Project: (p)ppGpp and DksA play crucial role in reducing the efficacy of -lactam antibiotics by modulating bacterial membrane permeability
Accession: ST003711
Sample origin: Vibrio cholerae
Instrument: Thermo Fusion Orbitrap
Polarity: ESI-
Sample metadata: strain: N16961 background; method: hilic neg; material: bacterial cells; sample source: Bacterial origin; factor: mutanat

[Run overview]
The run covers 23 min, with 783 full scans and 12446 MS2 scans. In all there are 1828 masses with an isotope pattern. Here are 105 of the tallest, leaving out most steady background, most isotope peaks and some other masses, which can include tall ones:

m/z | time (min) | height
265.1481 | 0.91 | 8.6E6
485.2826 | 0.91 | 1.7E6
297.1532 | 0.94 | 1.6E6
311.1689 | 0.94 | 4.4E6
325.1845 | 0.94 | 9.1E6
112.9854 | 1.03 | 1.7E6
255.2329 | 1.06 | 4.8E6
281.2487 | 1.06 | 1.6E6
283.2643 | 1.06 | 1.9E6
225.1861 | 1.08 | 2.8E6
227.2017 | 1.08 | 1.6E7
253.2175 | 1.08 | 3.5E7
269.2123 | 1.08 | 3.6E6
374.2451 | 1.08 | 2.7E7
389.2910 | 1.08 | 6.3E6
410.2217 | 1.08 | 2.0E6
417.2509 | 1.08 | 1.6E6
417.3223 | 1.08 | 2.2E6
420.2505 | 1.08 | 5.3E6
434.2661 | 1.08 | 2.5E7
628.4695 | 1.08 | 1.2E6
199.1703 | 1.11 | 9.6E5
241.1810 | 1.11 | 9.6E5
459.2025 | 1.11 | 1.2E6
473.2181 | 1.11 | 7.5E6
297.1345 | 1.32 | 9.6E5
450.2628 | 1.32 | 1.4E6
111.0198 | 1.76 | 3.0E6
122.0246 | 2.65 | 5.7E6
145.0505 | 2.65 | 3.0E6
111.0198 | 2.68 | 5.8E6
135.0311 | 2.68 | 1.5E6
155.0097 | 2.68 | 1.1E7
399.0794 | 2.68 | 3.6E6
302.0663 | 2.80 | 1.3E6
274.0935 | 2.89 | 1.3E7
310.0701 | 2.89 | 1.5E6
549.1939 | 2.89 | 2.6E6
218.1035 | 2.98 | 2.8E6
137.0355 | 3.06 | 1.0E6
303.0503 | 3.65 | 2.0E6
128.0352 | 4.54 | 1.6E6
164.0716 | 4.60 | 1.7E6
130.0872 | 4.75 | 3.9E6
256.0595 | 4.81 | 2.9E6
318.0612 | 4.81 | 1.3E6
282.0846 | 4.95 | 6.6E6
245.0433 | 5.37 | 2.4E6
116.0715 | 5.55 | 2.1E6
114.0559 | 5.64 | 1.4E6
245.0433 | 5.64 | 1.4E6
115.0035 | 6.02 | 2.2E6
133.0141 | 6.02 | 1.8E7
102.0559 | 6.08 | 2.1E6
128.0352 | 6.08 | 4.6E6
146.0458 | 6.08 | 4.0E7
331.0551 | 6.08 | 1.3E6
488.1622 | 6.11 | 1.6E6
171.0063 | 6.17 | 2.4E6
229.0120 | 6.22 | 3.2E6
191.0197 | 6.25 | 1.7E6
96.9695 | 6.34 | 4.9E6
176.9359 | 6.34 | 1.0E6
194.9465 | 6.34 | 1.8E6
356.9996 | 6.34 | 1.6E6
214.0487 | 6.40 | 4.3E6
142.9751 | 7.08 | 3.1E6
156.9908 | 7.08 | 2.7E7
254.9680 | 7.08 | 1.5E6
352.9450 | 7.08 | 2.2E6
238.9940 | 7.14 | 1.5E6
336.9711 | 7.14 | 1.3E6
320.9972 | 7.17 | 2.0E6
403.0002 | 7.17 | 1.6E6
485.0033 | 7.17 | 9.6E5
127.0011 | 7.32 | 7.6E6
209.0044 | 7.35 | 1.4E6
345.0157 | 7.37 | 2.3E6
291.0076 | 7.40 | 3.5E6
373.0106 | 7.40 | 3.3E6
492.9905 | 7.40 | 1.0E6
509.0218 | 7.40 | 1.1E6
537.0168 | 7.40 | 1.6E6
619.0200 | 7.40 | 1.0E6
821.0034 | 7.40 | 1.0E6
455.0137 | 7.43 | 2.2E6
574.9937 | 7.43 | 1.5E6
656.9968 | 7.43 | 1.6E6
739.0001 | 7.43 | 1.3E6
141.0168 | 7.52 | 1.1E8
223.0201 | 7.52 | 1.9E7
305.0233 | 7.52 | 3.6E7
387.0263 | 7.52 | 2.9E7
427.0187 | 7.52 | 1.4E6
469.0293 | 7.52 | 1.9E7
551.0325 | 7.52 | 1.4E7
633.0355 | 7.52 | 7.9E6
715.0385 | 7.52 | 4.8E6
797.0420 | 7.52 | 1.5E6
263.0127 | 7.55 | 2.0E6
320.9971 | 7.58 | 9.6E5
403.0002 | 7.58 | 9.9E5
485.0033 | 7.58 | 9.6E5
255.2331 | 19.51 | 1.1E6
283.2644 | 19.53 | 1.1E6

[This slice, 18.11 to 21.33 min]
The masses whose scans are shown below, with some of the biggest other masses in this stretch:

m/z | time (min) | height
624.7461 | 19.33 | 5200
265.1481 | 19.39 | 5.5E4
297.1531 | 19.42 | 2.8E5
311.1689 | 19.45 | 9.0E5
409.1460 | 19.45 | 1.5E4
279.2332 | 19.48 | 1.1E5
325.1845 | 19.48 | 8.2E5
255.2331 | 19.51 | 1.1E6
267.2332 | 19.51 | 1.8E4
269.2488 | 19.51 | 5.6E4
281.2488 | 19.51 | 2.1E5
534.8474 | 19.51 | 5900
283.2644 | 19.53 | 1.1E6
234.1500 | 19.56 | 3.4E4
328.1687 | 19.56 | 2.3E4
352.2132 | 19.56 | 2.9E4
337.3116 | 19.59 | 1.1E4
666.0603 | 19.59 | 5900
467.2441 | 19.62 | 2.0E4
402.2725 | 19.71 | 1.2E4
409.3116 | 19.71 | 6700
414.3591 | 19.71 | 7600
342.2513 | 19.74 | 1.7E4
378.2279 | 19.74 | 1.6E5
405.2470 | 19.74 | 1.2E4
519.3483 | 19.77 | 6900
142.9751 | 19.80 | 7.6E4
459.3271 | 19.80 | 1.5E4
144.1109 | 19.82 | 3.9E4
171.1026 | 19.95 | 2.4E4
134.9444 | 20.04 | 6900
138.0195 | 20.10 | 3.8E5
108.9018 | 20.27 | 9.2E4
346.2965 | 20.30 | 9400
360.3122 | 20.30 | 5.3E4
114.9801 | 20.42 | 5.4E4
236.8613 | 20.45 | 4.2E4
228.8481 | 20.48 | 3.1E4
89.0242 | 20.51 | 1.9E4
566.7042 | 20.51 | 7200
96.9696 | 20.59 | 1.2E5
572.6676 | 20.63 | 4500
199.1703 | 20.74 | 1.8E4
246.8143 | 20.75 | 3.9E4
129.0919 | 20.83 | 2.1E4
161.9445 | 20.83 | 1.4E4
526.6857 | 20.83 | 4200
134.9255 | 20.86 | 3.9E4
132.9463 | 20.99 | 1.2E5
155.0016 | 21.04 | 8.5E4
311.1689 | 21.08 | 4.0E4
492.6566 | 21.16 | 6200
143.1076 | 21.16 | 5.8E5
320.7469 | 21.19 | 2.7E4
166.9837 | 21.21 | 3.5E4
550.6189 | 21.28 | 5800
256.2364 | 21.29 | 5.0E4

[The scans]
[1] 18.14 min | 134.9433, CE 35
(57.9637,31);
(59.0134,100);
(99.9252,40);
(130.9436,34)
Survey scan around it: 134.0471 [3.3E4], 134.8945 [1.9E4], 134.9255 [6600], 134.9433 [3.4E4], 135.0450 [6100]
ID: Reads as inorganic or metal-containing ion. The spectrum may be mixed.

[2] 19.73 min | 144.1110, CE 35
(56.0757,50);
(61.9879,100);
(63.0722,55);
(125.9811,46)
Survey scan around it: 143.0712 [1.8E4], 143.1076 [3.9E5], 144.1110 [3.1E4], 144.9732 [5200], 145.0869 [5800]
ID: Best ion formula, uncertain: C8H15O2-. What was isolated is the M+1 isotope of that ion.

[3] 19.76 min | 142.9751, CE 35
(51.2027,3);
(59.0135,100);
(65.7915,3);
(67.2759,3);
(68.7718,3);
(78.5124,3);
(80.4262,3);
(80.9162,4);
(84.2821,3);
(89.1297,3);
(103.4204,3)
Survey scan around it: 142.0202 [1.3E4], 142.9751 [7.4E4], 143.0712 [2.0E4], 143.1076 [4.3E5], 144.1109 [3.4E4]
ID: Best ion formula, uncertain: C2H4ClO5-. Another ion of the same compound would help confirm this. The spectrum may be mixed.

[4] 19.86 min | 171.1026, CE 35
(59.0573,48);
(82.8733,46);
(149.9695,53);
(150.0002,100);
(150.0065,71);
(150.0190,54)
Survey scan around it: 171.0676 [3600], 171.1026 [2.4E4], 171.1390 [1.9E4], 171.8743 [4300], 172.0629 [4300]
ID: Best ion formula, uncertain: C9H15O3-. Some main peaks are unassigned, so the spectrum may be mixed. The spectrum may be mixed.

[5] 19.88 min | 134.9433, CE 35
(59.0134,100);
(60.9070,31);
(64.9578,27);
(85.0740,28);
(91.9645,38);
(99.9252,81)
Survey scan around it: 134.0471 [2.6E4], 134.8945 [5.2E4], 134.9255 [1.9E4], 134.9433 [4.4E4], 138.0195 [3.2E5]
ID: Reads as inorganic or metal-containing ion. The spectrum may be mixed.

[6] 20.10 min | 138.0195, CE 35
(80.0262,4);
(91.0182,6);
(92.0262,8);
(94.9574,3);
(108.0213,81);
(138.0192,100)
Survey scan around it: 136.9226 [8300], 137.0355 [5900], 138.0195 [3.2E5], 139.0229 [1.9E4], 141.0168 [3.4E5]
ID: Ion C6H4NO3-, likely [M-H]- of C6H5NO3; structure open.

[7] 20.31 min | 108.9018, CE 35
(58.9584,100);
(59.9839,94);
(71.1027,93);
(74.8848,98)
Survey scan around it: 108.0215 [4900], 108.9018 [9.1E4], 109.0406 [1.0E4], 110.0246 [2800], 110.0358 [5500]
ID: Reads as inorganic or metal-containing ion.

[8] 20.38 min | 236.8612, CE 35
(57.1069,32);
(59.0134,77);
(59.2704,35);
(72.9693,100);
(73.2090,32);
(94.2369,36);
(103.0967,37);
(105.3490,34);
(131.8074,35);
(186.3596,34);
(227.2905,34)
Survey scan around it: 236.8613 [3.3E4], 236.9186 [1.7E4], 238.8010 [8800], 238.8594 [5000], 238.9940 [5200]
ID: Reads as inorganic or metal-containing ion. A better scan would help confirm this.

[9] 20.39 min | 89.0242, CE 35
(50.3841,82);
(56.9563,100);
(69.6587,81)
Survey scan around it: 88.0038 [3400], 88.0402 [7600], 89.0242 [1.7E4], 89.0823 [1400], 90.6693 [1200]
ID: Ion formula C3H5O3-; adduct and structure open. May be an in-source fragment. Some main peaks are unassigned, so the spectrum may be mixed.

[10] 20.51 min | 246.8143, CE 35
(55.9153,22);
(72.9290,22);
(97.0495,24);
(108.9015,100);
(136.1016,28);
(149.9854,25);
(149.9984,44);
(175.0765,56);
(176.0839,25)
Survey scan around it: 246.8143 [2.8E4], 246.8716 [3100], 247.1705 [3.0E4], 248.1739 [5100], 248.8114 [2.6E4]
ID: Reads as inorganic or metal-containing ion. A better scan would help confirm this. The spectrum may be mixed.

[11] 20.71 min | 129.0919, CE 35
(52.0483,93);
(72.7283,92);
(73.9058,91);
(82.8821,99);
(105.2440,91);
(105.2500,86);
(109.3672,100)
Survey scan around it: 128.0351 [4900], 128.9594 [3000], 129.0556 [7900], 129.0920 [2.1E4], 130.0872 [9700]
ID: Best ion formula, uncertain: C7H13O2-. Some main peaks are unassigned, so the spectrum may be mixed.

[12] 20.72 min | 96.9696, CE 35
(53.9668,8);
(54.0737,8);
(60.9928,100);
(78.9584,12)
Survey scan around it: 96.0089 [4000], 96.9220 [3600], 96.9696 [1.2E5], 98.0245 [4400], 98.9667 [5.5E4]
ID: Best ion formula, uncertain: CH2ClO3-. A better scan would help confirm this.
Assigned peaks:
- 60.9928 CHO3- (HCl lost)
- 78.9584 CClO2- (H2O lost)
Possible structures (probability):
- Carbonic acid, O=C(O)O as [M+Cl]- (20%)
- chloromethanetriol, OC(O)(O)Cl as [M-H]- (9%)
- none of these (71%)

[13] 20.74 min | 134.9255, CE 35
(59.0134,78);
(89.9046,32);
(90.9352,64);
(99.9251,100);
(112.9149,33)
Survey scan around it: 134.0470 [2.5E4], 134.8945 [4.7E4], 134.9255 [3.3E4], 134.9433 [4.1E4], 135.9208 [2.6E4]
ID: Reads as inorganic or metal-containing ion. The spectrum may be mixed.

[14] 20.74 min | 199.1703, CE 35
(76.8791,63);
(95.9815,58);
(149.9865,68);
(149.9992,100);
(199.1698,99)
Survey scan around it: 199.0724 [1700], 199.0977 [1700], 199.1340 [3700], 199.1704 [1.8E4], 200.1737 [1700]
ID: Best ion formula, uncertain: C12H23O2-. Some main peaks are unassigned, so the spectrum may be mixed.

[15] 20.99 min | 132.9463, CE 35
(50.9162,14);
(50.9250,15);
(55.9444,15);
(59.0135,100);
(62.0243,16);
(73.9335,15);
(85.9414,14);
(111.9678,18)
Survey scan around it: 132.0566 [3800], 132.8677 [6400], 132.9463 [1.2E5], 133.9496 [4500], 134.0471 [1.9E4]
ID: Reads as inorganic or metal-containing ion.

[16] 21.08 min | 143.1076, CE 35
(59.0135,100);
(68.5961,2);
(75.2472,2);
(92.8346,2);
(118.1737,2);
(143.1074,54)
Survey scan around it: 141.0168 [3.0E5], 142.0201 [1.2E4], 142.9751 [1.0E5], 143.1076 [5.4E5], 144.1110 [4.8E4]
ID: Ion C8H15O2-, likely [M-H]- of C8H16O2; structure open. A better scan would help confirm this.
Assigned peaks:
- 59.0135 C2H3O2- (C6H12 lost)
- 143.1074 C8H15O2- precursor
Possible structures for C8H16O2 [M-H]- (probability):
- Hexyl acetate, CCCCCCOC(C)=O (22%)
- none of these (78%)

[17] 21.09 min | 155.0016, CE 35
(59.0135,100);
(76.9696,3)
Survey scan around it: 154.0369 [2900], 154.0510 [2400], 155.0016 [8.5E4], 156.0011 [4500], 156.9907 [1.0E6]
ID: Best ion formula, uncertain: C3H7O5S-. This spectrum alone may not be enough to confirm it.
Assigned peaks:
- 59.0135 C2H3O2- (CH4O3S lost)
Possible structures for C3H8O5S [M-H]- (probability):
- LLQ, O=S(=O)(O)CC(O)CO (45%)
- 2,2-dihydroxypropane-1-sulfonic acid, CC(O)(O)CS(=O)(=O)O (3%)
- none of these (52%)

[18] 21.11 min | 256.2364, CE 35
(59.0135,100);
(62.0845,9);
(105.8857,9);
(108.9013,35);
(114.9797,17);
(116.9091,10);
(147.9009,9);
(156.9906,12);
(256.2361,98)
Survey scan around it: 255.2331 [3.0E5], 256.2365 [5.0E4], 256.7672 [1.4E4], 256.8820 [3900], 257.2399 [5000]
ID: Ion formula C16H31O2-; adduct and structure open. What was isolated is the M+1 isotope of that ion.

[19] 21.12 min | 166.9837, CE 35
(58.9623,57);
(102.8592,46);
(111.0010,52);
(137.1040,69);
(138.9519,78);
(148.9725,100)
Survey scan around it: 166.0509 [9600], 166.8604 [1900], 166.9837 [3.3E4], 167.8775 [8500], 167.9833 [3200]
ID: Reads as inorganic or metal-containing ion.

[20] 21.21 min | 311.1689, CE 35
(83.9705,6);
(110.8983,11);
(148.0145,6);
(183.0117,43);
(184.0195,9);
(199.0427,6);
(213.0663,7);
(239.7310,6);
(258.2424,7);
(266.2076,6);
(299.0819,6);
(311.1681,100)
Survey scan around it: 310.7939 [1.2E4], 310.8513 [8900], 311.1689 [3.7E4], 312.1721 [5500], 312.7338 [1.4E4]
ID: Best ion formula, uncertain: C17H27O3S-.
Assigned peaks:
- 183.0117 C8H7O3S- (C9H20 lost)
- 184.0195 C8H8O3S-•
- 199.0427 C9H11O3S- (C8H16 lost)
- 311.1681 C17H27O3S- precursor
Possible structures for C17H28O3S [M-H]- (probability):
- 4-undecan-3-ylbenzenesulfonic acid, CCCCCCCCC(CC)c1ccc(S(=O)(=O)O)cc1 (16%)
- 4-undecylbenzenesulfonic acid, CCCCCCCCCCCc1ccc(S(=O)(=O)O)cc1 (9%)
- C11-LAS, CCCCCCC(CCCC)c1ccc(S(=O)(=O)O)cc1 (7%)
- 4-undecan-2-ylbenzenesulfonic acid, CCCCCCCCCC(C)c1ccc(S(=O)(=O)O)cc1 (4%)
- none of these (64%)

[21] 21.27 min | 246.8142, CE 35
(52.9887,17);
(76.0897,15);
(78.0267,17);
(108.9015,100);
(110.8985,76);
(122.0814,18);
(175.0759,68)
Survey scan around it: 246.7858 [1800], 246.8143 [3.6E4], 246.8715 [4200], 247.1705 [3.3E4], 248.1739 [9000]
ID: Reads as inorganic or metal-containing ion. A better scan would help confirm this. The spectrum may be mixed.

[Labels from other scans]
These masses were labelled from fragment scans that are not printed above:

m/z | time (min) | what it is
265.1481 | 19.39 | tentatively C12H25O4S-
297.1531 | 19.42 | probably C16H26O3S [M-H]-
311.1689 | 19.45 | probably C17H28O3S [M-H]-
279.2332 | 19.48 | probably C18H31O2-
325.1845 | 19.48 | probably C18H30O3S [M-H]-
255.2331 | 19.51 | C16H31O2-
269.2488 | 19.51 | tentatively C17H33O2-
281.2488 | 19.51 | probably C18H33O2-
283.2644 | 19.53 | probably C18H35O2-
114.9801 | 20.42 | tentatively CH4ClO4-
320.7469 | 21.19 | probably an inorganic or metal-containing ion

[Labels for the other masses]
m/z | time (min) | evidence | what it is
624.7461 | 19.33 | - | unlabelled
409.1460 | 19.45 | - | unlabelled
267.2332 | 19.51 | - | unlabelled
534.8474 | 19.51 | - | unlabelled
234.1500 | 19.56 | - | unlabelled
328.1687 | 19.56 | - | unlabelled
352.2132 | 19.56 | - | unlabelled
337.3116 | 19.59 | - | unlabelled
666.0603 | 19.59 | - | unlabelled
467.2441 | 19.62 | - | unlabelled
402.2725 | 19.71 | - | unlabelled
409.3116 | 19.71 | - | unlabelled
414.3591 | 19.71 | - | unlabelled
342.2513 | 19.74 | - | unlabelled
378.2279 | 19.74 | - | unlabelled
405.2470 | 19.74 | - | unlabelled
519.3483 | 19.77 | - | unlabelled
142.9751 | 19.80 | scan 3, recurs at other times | tentatively C2H4ClO5- (the spectrum may be mixed) (perhaps background, or a peak's tail)
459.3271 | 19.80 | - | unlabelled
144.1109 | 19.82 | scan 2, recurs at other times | perhaps an isotope peak of C8H15O2- (perhaps background, or a peak's tail)
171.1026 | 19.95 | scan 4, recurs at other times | tentatively C9H15O3- (the spectrum may be mixed) (perhaps background, or a peak's tail)
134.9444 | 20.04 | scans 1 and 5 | probably an inorganic or metal-containing ion
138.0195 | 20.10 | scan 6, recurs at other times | probably C6H5NO3 [M-H]- (perhaps background, or a peak's tail)
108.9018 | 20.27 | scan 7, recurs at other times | probably an inorganic or metal-containing ion (perhaps background, or a peak's tail)
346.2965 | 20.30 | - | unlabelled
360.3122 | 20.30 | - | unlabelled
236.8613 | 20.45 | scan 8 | probably an inorganic or metal-containing ion
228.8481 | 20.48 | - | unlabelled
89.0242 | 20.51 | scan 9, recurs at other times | probably C3H5O3- (the spectrum may be mixed) (perhaps background, or a peak's tail)
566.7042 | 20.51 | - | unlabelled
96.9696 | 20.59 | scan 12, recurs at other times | tentatively CH2ClO3- (perhaps background, or a peak's tail)
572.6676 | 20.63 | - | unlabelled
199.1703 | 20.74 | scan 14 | tentatively C12H23O2- (the spectrum may be mixed)
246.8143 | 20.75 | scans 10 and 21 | probably an inorganic or metal-containing ion
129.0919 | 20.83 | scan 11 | tentatively C7H13O2- (the spectrum may be mixed)
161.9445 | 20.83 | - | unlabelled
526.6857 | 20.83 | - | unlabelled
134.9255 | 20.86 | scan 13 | probably an inorganic or metal-containing ion
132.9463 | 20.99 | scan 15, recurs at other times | probably an inorganic or metal-containing ion (perhaps background, or a peak's tail)
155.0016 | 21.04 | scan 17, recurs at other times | tentatively C3H7O5S- (perhaps background, or a peak's tail)
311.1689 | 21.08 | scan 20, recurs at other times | tentatively C17H27O3S- (perhaps background, or a peak's tail)
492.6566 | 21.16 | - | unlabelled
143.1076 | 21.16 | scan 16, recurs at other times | probably C8H16O2 [M-H]- (perhaps background, or a peak's tail)
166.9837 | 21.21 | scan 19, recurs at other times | probably an inorganic or metal-containing ion (perhaps background, or a peak's tail)
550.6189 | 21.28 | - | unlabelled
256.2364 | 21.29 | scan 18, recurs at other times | perhaps an isotope peak of C16H31O2- (perhaps background, or a peak's tail)